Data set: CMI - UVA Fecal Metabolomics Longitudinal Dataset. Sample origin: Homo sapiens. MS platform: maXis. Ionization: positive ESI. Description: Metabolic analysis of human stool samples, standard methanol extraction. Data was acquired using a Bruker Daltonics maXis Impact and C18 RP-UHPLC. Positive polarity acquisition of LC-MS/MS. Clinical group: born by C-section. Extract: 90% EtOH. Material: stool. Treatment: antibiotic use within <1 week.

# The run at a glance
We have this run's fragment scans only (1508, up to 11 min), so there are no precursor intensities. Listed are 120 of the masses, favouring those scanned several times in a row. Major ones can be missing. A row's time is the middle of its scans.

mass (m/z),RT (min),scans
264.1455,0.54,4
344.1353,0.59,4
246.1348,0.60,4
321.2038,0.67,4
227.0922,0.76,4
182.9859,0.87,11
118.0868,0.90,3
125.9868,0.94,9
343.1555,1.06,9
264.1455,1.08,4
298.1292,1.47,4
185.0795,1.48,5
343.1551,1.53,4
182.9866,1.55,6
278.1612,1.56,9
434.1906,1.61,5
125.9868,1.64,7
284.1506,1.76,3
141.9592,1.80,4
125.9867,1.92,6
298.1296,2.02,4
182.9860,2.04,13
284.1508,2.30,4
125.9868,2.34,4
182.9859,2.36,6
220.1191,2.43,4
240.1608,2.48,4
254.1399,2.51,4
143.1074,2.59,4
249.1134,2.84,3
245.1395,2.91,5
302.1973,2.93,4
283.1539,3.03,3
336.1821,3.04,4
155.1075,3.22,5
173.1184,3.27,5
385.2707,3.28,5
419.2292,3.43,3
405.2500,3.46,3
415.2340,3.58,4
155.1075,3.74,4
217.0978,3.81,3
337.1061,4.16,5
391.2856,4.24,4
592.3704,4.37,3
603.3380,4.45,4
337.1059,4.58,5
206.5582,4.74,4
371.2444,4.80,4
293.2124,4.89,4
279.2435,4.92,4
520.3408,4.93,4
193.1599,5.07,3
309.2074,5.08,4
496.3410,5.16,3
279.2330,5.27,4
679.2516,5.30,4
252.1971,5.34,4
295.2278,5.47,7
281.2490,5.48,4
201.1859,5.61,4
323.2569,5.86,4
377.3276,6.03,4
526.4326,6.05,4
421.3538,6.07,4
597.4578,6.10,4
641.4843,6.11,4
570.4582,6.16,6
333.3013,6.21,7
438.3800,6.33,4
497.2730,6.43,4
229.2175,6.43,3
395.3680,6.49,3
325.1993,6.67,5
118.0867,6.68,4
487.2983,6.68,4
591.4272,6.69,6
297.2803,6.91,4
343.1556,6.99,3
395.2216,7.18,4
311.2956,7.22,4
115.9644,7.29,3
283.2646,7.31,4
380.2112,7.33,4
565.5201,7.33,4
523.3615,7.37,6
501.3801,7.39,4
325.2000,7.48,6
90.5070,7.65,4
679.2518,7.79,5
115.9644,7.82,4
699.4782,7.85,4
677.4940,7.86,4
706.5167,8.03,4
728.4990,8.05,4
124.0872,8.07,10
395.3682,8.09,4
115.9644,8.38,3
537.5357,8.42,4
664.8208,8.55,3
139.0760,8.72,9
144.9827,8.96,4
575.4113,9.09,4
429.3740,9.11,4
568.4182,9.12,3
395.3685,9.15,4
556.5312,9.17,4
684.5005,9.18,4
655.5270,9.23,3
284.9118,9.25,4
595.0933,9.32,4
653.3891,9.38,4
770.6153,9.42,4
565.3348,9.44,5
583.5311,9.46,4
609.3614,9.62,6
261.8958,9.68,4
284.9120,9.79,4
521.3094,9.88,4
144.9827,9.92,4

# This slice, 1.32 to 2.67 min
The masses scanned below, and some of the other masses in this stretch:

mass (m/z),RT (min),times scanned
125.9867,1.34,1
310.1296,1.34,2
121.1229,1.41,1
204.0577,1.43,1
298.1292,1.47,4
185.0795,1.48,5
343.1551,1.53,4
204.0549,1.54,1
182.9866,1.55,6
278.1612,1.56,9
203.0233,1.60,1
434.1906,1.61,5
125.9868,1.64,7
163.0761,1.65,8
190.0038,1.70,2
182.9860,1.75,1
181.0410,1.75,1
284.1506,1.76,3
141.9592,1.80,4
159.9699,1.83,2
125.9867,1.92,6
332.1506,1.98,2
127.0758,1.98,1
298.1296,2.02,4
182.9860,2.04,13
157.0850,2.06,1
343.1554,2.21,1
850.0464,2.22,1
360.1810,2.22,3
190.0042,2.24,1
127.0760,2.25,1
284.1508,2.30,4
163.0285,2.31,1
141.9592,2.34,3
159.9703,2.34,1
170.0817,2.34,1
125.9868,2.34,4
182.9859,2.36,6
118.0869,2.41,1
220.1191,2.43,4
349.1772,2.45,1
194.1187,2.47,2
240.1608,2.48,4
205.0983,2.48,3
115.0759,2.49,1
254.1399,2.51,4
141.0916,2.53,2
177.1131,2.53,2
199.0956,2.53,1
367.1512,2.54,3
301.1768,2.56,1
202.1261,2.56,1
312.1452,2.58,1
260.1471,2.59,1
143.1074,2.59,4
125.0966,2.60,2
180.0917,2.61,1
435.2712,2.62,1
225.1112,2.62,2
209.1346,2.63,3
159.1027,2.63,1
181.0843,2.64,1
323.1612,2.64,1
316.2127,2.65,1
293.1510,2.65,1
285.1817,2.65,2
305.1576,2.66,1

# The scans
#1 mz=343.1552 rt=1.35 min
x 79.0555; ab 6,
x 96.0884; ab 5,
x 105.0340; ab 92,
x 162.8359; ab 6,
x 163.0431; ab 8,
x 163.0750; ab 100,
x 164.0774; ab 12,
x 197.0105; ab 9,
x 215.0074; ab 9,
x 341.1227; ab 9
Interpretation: [M+H]+ of C20H22O5; a weak lead is Di(propylene glycol) dibenzoate, CC(COCC(C)OC(=O)c1ccccc1)OC(=O)c1ccccc1 or something close to it. A better scan would help confirm this. Confidence 0.60.
Chance of each structure for C20H22O5 [M+H]+:
  Di(propylene glycol) dibenzoate, CC(COCC(C)OC(=O)c1ccccc1)OC(=O)c1ccccc1: 39%
  2-(2-benzoyloxypropoxy)propyl benzoate, CC(COC(=O)c1ccccc1)OCC(C)OC(=O)c1ccccc1: 21%
  3-(3-benzoyloxypropoxy)propyl benzoate, O=C(OCCCOCCCOC(=O)c1ccccc1)c1ccccc1: 9%
  something else: 31%
Peaks:
  m/z 79.0555 C6H7+
  m/z 105.0340 C7H5O+
  m/z 163.0750 C10H11O2+ loss of C10H12O3

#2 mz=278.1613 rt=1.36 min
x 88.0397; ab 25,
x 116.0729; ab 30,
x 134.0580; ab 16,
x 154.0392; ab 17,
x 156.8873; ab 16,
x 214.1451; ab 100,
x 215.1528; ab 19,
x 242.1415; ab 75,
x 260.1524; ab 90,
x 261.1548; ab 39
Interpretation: Ion formula C12H24NO6+; adduct and structure open. A better scan would help confirm this.

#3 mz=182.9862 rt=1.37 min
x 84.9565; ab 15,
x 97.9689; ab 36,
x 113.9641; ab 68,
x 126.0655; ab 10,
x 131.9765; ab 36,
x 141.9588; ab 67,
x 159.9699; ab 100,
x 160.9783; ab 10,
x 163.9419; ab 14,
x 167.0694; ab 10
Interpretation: Likely inorganic or metal-containing ion. Confidence 0.80.

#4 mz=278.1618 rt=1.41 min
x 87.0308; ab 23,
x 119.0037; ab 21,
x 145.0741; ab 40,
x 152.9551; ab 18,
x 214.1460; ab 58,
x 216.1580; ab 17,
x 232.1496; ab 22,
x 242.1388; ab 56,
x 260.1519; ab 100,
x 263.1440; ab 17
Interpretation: Tentative composition C12H24NO6+. A better scan would help confirm this. Confidence 0.80.
Chance of each structure for C12H23NO6 [M+H]+:
  O=C(O)CCCCCN1CC(O)C(O)C(O)C1CO: 10%
  CC(C)(CNC(=O)C(O)C(C)(C)CO)C(O)C(=O)O: 3%
  something else: 87%
Peaks:
  m/z 214.1460 C11H20NO3+ loss of CH2O2 + H2O
  m/z 242.1388 C12H20NO4+ loss of 2 H2O
  m/z 260.1519 C12H22NO5+ loss of H2O

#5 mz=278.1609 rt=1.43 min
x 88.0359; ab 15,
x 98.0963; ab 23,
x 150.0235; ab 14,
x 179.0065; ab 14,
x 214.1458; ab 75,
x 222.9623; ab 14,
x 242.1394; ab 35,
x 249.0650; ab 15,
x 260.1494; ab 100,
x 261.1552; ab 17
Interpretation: Tentative composition C12H24NO6+. Confidence 0.57.
Chance of each structure for C12H23NO6 [M+H]+:
  O=C(O)CCCCCN1CC(O)C(O)C(O)C1CO: 14%
  something else: 86%
Peaks:
  m/z 98.0963 C6H12N+ loss of C6H12O6
  m/z 214.1458 C11H20NO3+ loss of CH2O2 + H2O
  m/z 242.1394 C12H20NO4+ loss of 2 H2O
  m/z 260.1494 C12H22NO5+ loss of H2O

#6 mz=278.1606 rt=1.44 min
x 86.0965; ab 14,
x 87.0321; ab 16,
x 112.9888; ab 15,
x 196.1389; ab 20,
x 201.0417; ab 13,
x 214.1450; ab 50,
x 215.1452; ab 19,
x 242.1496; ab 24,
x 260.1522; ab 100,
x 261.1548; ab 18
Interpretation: Ion formula C12H24NO6+; adduct and structure open. A better scan would help confirm this.

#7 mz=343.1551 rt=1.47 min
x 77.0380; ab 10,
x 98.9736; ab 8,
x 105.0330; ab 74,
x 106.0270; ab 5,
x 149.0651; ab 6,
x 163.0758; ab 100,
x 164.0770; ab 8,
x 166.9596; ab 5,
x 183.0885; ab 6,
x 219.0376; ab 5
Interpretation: [M+H]+ of C20H22O5; probably Di(propylene glycol) dibenzoate, CC(COCC(C)OC(=O)c1ccccc1)OC(=O)c1ccccc1 or a near isomer. Confidence 0.75.
Chance of each structure for C20H22O5 [M+H]+:
  Di(propylene glycol) dibenzoate, CC(COCC(C)OC(=O)c1ccccc1)OC(=O)c1ccccc1: 42%
  3-(2-benzoyloxypropoxy)propyl benzoate, CC(COCCCOC(=O)c1ccccc1)OC(=O)c1ccccc1: 13%
  2-(2-benzoyloxypropoxy)propyl benzoate, CC(COC(=O)c1ccccc1)OCC(C)OC(=O)c1ccccc1: 12%
  3-(3-benzoyloxypropoxy)propyl benzoate, O=C(OCCCOCCCOC(=O)c1ccccc1)c1ccccc1: 11%
  something else: 22%
Peaks:
  m/z 77.0380 C6H5+
  m/z 105.0330 C7H5O+
  m/z 163.0758 C10H11O2+ loss of C10H12O3

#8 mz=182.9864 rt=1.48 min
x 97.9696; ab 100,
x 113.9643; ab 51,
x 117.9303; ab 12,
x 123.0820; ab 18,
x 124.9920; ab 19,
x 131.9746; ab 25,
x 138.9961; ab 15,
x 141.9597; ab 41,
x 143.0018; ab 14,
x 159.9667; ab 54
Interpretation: Likely inorganic or metal-containing ion. A better scan would help confirm this. Confidence 0.78.

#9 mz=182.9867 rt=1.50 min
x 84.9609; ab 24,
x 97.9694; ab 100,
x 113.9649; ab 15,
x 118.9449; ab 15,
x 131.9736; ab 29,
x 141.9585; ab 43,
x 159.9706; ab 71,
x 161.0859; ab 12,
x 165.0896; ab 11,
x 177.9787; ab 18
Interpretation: Likely inorganic or metal-containing ion. Confidence 0.80.

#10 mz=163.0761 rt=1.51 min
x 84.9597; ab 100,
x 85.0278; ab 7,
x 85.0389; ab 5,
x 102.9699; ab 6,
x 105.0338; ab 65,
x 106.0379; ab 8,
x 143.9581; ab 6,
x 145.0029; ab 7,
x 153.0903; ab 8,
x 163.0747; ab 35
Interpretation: Ion formula C10H11O2+; adduct and structure open. May be an in-source fragment.

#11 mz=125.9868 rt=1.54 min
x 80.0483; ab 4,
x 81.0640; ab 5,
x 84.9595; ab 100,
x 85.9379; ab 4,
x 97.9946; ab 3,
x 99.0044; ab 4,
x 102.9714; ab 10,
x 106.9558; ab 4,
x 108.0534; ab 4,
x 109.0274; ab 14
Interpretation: Reads as calcium adduct ion (CaC3H4NO2+). Confidence 0.65.

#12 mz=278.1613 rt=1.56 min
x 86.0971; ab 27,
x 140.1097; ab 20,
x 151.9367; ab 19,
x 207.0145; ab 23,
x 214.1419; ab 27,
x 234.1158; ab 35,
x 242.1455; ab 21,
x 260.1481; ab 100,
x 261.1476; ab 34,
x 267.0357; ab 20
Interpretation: Tentative composition C12H24NO6+. A better scan would help confirm this. Some main peaks are unassigned, so the spectrum may be mixed.

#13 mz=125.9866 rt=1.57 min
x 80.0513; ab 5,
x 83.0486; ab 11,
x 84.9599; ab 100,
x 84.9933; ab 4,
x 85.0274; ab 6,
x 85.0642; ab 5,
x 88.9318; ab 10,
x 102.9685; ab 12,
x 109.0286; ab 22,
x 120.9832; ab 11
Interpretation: Reads as calcium adduct ion (CaC3H4NO2+). Confidence 0.65.

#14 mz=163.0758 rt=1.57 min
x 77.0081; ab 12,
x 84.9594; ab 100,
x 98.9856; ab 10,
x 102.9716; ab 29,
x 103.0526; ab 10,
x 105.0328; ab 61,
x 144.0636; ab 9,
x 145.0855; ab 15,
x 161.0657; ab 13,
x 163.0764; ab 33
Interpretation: Tentative composition C10H11O2+. A better scan would help confirm this. Some main peaks are unassigned, so the spectrum may be mixed.

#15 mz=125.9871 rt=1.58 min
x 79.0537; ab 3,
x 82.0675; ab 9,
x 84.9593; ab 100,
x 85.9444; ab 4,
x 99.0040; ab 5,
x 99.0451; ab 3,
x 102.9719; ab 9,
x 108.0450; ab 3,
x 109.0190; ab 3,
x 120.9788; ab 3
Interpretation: Reads as calcium adduct ion (CaC3H4NO2+). Confidence 0.65.

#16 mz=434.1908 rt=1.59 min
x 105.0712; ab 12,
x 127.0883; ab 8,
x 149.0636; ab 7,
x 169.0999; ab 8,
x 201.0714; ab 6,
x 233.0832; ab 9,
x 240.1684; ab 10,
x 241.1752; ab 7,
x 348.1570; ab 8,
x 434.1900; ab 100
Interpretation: Small ions: 105.0712 C8H9+.

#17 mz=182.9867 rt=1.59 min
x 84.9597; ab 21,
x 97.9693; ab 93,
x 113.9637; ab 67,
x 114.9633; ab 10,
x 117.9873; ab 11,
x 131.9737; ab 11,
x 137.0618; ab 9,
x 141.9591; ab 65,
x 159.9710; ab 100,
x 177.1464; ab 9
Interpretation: Likely inorganic or metal-containing ion. Confidence 0.80.

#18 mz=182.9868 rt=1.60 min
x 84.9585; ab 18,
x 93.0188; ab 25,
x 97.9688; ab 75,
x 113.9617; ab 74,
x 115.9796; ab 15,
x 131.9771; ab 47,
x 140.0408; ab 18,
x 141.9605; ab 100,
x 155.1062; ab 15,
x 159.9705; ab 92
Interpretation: Likely inorganic or metal-containing ion. Confidence 0.80.

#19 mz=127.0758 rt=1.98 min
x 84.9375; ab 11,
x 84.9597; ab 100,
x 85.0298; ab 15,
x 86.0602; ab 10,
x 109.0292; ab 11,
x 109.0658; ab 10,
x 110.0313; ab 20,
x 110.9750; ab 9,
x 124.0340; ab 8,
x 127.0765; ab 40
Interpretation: Tentative composition C7H11O2+.

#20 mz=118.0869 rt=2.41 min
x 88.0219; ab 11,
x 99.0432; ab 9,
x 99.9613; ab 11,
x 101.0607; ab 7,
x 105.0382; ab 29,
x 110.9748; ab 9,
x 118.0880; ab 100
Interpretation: Tentative composition C5H12NO2+.

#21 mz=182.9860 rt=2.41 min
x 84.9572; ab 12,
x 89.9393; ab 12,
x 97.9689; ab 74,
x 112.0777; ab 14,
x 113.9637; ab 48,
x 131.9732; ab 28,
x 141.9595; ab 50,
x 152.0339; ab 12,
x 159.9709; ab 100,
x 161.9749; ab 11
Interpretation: Likely inorganic or metal-containing ion. Confidence 0.80.

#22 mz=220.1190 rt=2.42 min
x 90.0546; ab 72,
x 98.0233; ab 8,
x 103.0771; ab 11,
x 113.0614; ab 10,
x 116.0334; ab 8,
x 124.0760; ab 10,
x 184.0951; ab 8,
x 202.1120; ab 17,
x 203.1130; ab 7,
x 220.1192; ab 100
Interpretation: Tentatively pantothenic acid, CC(C)(CO)C(O)C(=O)NCCC(=O)O (C9H17NO5, [M+H]+). Confidence 0.58.
Chance of each structure for C9H17NO5 [M+H]+:
  pantothenic acid, CC(C)(CO)C(O)C(=O)NCCC(=O)O: 58%
  something else: 42%
Peaks:
  m/z 90.0546 C3H8NO2+ loss of C6H10O3
  m/z 98.0233 C4H4NO2+
  m/z 124.0760 C7H10NO+
  m/z 220.1192 C9H18NO5+ (precursor)

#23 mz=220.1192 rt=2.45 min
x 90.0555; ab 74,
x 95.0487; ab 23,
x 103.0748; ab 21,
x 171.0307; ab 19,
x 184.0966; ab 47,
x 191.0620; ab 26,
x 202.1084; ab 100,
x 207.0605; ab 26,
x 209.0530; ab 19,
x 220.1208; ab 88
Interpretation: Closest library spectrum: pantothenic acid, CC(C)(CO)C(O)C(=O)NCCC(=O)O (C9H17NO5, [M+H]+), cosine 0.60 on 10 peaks; too weak to name it. Tentative formulas, best first: C9H18NO5+, score 0.79. If right, neutral C9H17NO5, [M+H]+. Assuming C9H18NO5+: fragment formulas: 202.1084 C9H16NO4+, 184.0966 C9H14NO3+, 103.0748 C5H11O2+, 95.0487 C6H7O+, 90.0555 C3H8NO2+. Losses from the precursor: H2O to 202.1084.

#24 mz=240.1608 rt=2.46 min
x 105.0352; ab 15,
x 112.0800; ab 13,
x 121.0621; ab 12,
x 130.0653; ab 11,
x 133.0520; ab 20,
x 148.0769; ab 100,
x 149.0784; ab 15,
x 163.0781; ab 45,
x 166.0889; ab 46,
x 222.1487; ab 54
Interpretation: Ion formula C13H22NO3+; adduct and structure open. Some main peaks are unassigned, so the spectrum may be mixed.

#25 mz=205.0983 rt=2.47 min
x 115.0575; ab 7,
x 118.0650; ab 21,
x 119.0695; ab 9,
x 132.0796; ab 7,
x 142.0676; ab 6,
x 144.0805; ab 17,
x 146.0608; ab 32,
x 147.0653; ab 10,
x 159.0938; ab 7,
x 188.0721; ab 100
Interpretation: [M+H]+ of C11H12N2O2, probably Tryptophan, NC(Cc1c[nH]c2ccccc12)C(=O)O. Confidence 0.81. Likely class: Indoles and derivatives.
Chance of each structure for C11H12N2O2 [M+H]+:
  Tryptophan, NC(Cc1c[nH]c2ccccc12)C(=O)O: 81%
  something else: 19%
Peaks:
  m/z 118.0650 C8H8N+ (piece *c1c[nH]c2ccccc12)
  m/z 144.0805 C10H10N+ loss of CH3NO2
  m/z 146.0608 C9H8NO+ loss of C2H5NO
  m/z 188.0721 C11H10NO2+ loss of NH3

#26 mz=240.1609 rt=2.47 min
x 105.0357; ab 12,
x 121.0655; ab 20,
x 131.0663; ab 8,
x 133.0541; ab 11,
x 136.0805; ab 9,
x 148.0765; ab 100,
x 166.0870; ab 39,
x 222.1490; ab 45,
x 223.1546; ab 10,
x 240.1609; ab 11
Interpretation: Tentatively Salbutamol, CC(C)(C)NCC(O)c1ccc(O)c(CO)c1 (C13H21NO3, [M+H]+).

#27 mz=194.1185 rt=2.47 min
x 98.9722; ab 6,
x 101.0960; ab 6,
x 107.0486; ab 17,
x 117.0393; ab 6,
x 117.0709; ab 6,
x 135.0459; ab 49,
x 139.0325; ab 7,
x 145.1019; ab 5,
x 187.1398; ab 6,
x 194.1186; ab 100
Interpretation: Tentative composition C11H16NO2+.

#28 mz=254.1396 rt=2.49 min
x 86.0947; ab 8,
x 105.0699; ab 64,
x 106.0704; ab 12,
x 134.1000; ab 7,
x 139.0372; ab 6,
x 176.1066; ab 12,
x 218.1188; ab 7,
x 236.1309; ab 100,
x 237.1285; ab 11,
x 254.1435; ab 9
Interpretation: Tentative composition C13H20NO4+. A better scan would help confirm this.

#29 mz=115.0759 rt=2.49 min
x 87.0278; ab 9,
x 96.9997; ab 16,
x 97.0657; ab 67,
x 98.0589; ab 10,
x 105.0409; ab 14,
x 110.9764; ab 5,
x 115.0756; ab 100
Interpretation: Ion C6H11O2+, likely [M+H]+ of C6H10O2; structure open. Confidence 0.97.
Chance of each structure for C6H10O2 [M+H]+:
  Gamma-Caprolactone, CCC1CCC(=O)O1: 25%
  something else: 75%
Peaks:
  m/z 97.0657 C6H9O+ loss of H2O
  m/z 115.0756 C6H11O2+ (precursor)

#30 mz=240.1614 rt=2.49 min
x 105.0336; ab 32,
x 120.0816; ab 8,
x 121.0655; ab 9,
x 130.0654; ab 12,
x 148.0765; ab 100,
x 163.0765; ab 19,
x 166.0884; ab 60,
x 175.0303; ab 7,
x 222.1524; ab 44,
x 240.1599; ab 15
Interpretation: Ion formula C13H22NO3+; adduct and structure open. A better scan would help confirm this. Some main peaks are unassigned, so the spectrum may be mixed.

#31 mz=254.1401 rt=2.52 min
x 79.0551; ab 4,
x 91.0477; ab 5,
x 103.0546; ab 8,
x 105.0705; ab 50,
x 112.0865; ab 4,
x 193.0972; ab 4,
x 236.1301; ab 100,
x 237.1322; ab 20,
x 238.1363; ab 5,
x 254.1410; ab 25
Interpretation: Ion C13H20NO4+, likely [M+H]+ of C13H19NO4; structure open. A better scan would help confirm this. Confidence 0.74.
Peaks:
  m/z 79.0551 C6H7+ loss of C7H13NO4
  m/z 103.0546 C8H7+ loss of C5H13NO4
  m/z 105.0705 C8H9+ loss of C5H11NO4
  m/z 236.1301 C13H18NO3+ loss of H2O
  m/z 254.1410 C13H20NO4+ (precursor)

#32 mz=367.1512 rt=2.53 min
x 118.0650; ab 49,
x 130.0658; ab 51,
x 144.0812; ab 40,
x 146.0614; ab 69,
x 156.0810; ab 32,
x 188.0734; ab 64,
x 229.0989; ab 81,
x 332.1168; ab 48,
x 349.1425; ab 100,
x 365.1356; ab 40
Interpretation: Tentatively 1-beta-D-Glucopyranosyl-L-tryptophan, NC(Cc1cn(C2OC(CO)C(O)C(O)C2O)c2ccccc12)C(=O)O (C17H22N2O7, [M+H]+). Confidence 0.68.
Chance of each structure for C17H22N2O7 [M+H]+:
  1-beta-D-Glucopyranosyl-L-tryptophan, NC(Cc1cn(C2OC(CO)C(O)C(O)C2O)c2ccccc12)C(=O)O: 68%
  Tryptophan 2-C-mannoside, NC(Cc1c(C2OC(CO)C(O)C(O)C2O)[nH]c2ccccc12)C(=O)O: 9%
  something else: 23%
Peaks:
  m/z 118.0650 C8H8N+
  m/z 130.0658 C9H8N+
  m/z 144.0812 C10H10N+
  m/z 146.0614 C9H8NO+
  m/z 156.0810 C11H10N+
  m/z 229.0989 C13H13N2O2+ loss of C4H10O5
  m/z 349.1425 C17H21N2O6+ loss of H2O

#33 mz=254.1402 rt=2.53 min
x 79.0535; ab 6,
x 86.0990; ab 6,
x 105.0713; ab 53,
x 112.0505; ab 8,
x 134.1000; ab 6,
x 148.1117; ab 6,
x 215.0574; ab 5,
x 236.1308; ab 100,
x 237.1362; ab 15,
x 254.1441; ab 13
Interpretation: Losses from the precursor: H2O to 236.1308. Small ions: 105.0713 C8H9+.

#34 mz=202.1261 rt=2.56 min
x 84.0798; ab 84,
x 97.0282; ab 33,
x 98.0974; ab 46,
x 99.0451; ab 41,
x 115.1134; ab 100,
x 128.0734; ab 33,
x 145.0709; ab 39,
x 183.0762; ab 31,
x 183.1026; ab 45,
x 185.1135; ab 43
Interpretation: Small ions: 98.0974 C6H12N+.

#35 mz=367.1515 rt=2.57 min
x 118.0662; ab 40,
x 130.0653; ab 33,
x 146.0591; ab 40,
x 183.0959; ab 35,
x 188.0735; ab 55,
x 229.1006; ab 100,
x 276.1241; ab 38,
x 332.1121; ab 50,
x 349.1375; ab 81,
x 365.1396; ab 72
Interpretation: Ion formula C17H23N2O7+; adduct and structure open. A better scan would help confirm this.

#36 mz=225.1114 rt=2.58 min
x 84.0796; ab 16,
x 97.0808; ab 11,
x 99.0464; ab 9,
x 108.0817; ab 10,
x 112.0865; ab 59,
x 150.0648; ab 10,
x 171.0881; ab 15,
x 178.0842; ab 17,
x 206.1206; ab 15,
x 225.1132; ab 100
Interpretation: Small ions: 108.0817 C7H10N+.

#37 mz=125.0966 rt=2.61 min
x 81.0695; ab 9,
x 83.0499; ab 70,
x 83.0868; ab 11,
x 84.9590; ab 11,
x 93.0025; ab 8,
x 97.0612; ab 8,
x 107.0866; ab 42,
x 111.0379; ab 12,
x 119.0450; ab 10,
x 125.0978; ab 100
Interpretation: Ion C8H13O+, likely [M+H]+ of C8H12O; structure open. Confidence 0.83.
Chance of each structure for C8H12O [M+H]+:
  3,6-dimethylcyclohex-3-en-1-one, CC1=CCC(C)C(=O)C1: 18%
  6-Methyl-3,5-heptadien-2-one, CC(=O)C=CC=C(C)C: 17%
  4,6-dimethylcyclohex-3-en-1-one, CC1=CCC(=O)C(C)C1: 5%
  3,5,5-trimethyl-2-cyclopenten-1-one, CC1=CC(=O)C(C)(C)C1: 3%
  something else: 57%
Peaks:
  m/z 81.0695 C6H9+ loss of C2H4O
  m/z 83.0499 C5H7O+ loss of C3H6
  m/z 83.0868 C6H11+ loss of C2H2O
  m/z 107.0866 C8H11+ loss of H2O
  m/z 125.0978 C8H13O+ (precursor)

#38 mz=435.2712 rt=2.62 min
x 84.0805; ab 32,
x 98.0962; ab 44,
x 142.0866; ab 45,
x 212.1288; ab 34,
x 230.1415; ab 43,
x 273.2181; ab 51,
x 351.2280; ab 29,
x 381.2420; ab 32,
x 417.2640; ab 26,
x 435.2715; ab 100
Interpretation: Tentative formulas, best first: C20H39N2O8+, score 0.50. If right, neutral C20H38N2O8, [M+H]+. Assuming C20H39N2O8+: peaks explained: 417.2640 C20H37N2O7+, 381.2420 C20H33N2O5+, 351.2280 C19H31N2O4+, 273.2181 C14H29N2O3+, 212.1288 C11H18NO3+, 142.0866 C7H12NO2+, 98.0962 C6H12N+, 84.0805 C5H10N+. Losses from the precursor: H2O to 417.2640, 3 H2O to 381.2420, C6H10O5 to 273.2181.

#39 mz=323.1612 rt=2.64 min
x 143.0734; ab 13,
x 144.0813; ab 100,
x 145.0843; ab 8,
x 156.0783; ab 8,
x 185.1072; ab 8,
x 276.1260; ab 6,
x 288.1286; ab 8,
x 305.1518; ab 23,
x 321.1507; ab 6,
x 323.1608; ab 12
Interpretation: Ion C16H23N2O5+, likely [M+H]+ of C16H22N2O5; structure open. Confidence 0.93.
Chance of each structure for C16H22N2O5 [M+H]+:
  OCC1OC(O)C(NCCc2c[nH]c3ccccc23)C(O)C1O (in silico): 12%
  NCCc1cn(C2OC(CO)C(O)C(O)C2O)c2ccccc12: 6%
  OCC1OC(NCCc2c[nH]c3ccccc23)C(O)C(O)C1O (in silico): 4%
  something else: 78%
Peaks:
  m/z 143.0734 C10H9N+•
  m/z 144.0813 C10H10N+ loss of C6H13NO5
  m/z 185.1072 C12H13N2+ loss of C4H10O5
  m/z 276.1260 C15H18NO4+ loss of CH5NO
  m/z 305.1518 C16H21N2O4+ loss of H2O
  m/z 323.1608 C16H23N2O5+ (precursor)

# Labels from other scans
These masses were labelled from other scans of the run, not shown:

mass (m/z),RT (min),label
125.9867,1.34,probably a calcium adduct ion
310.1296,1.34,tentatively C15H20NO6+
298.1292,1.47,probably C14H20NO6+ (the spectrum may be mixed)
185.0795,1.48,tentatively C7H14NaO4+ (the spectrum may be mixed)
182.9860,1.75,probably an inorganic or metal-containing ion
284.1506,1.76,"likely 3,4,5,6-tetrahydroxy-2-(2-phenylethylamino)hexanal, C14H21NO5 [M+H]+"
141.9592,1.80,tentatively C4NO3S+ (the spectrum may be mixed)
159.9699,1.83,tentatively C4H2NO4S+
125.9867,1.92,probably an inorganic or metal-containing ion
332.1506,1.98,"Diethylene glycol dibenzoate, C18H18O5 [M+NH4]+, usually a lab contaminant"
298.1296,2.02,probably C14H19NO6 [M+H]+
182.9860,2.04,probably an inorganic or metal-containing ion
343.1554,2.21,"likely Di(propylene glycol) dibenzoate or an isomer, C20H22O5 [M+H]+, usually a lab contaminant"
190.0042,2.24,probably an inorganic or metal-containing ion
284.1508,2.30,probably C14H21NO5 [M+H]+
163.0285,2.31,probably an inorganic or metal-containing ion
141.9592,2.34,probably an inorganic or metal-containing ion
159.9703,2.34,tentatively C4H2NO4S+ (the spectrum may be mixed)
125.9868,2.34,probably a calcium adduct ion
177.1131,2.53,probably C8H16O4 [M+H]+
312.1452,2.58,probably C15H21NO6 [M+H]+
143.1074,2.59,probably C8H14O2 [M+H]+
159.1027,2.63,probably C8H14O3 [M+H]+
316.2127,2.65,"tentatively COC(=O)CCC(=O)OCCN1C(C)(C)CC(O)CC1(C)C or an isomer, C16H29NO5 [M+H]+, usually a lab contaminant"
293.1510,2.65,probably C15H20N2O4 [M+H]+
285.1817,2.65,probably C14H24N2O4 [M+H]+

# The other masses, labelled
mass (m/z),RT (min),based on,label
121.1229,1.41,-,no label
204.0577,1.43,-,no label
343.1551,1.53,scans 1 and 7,"likely Di(propylene glycol) dibenzoate or an isomer, C20H22O5 [M+H]+, usually a lab contaminant"
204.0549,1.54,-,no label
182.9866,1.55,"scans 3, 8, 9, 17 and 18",probably an inorganic or metal-containing ion
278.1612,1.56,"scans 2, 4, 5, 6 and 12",probably C12H24NO6+
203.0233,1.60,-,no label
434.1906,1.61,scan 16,no label
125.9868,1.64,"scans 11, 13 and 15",probably a calcium adduct ion
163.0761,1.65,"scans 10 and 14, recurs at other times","probably C10H11O2+ (perhaps background, or a peak's tail)"
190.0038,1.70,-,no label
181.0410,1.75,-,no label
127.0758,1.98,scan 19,tentatively C7H11O2+
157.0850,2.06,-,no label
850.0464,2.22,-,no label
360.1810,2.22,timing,"probably [M+NH4]+ of the molecule that gives 343.1554 (likely Di(propylene glycol) dibenzoate or an isomer), usually a lab contaminant"
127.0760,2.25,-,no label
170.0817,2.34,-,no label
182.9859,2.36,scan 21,probably an inorganic or metal-containing ion
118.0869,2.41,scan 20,tentatively C5H12NO2+
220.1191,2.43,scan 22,"tentatively pantothenic acid, C9H17NO5 [M+H]+"
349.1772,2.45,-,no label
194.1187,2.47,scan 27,tentatively C11H16NO2+
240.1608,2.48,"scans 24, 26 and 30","tentatively Salbutamol, C13H21NO3 [M+H]+"
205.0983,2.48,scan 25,"likely Tryptophan, C11H12N2O2 [M+H]+"
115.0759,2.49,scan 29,probably C6H10O2 [M+H]+
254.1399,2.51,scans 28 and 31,probably C13H19NO4 [M+H]+
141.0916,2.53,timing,probably [M+H-2H2O]+ of the molecule that gives 177.1131 (C8H16O4)
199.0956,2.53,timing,probably [M+Na]+ of the molecule that gives 177.1131 (C8H16O4)
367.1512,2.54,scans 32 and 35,"tentatively 1-beta-D-Glucopyranosyl-L-tryptophan, C17H22N2O7 [M+H]+"
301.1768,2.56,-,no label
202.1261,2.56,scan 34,no label
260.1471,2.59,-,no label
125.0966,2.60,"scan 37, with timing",probably [M+H-H2O]+ of the molecule that gives 143.1074 (C8H14O2)
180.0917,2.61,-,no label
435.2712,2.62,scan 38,no label
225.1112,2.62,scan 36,no label
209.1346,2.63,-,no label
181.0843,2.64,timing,probably [M+Na]+ of the molecule that gives 159.1027 (C8H14O3)
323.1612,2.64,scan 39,probably C16H22N2O5 [M+H]+
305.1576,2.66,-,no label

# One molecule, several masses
- At 2.21 min, 2 masses probably come from one molecule, likely Di(propylene glycol) dibenzoate or an isomer (C20H22O5), usually a lab contaminant: 343.1554 [M+H]+ and 360.1810 [M+NH4]+.
- At 2.53 min, 3 masses probably come from one molecule, C8H16O4: 177.1131 [M+H]+, 199.0956 [M+Na]+ and 141.0916 [M+H-2H2O]+.
- At 2.59 min, 2 masses probably come from one molecule, C8H14O2: 143.1074 [M+H]+ and 125.0966 [M+H-H2O]+.
- At 2.63 min, 2 masses probably come from one molecule, C8H14O3: 159.1027 [M+H]+ and 181.0843 [M+Na]+.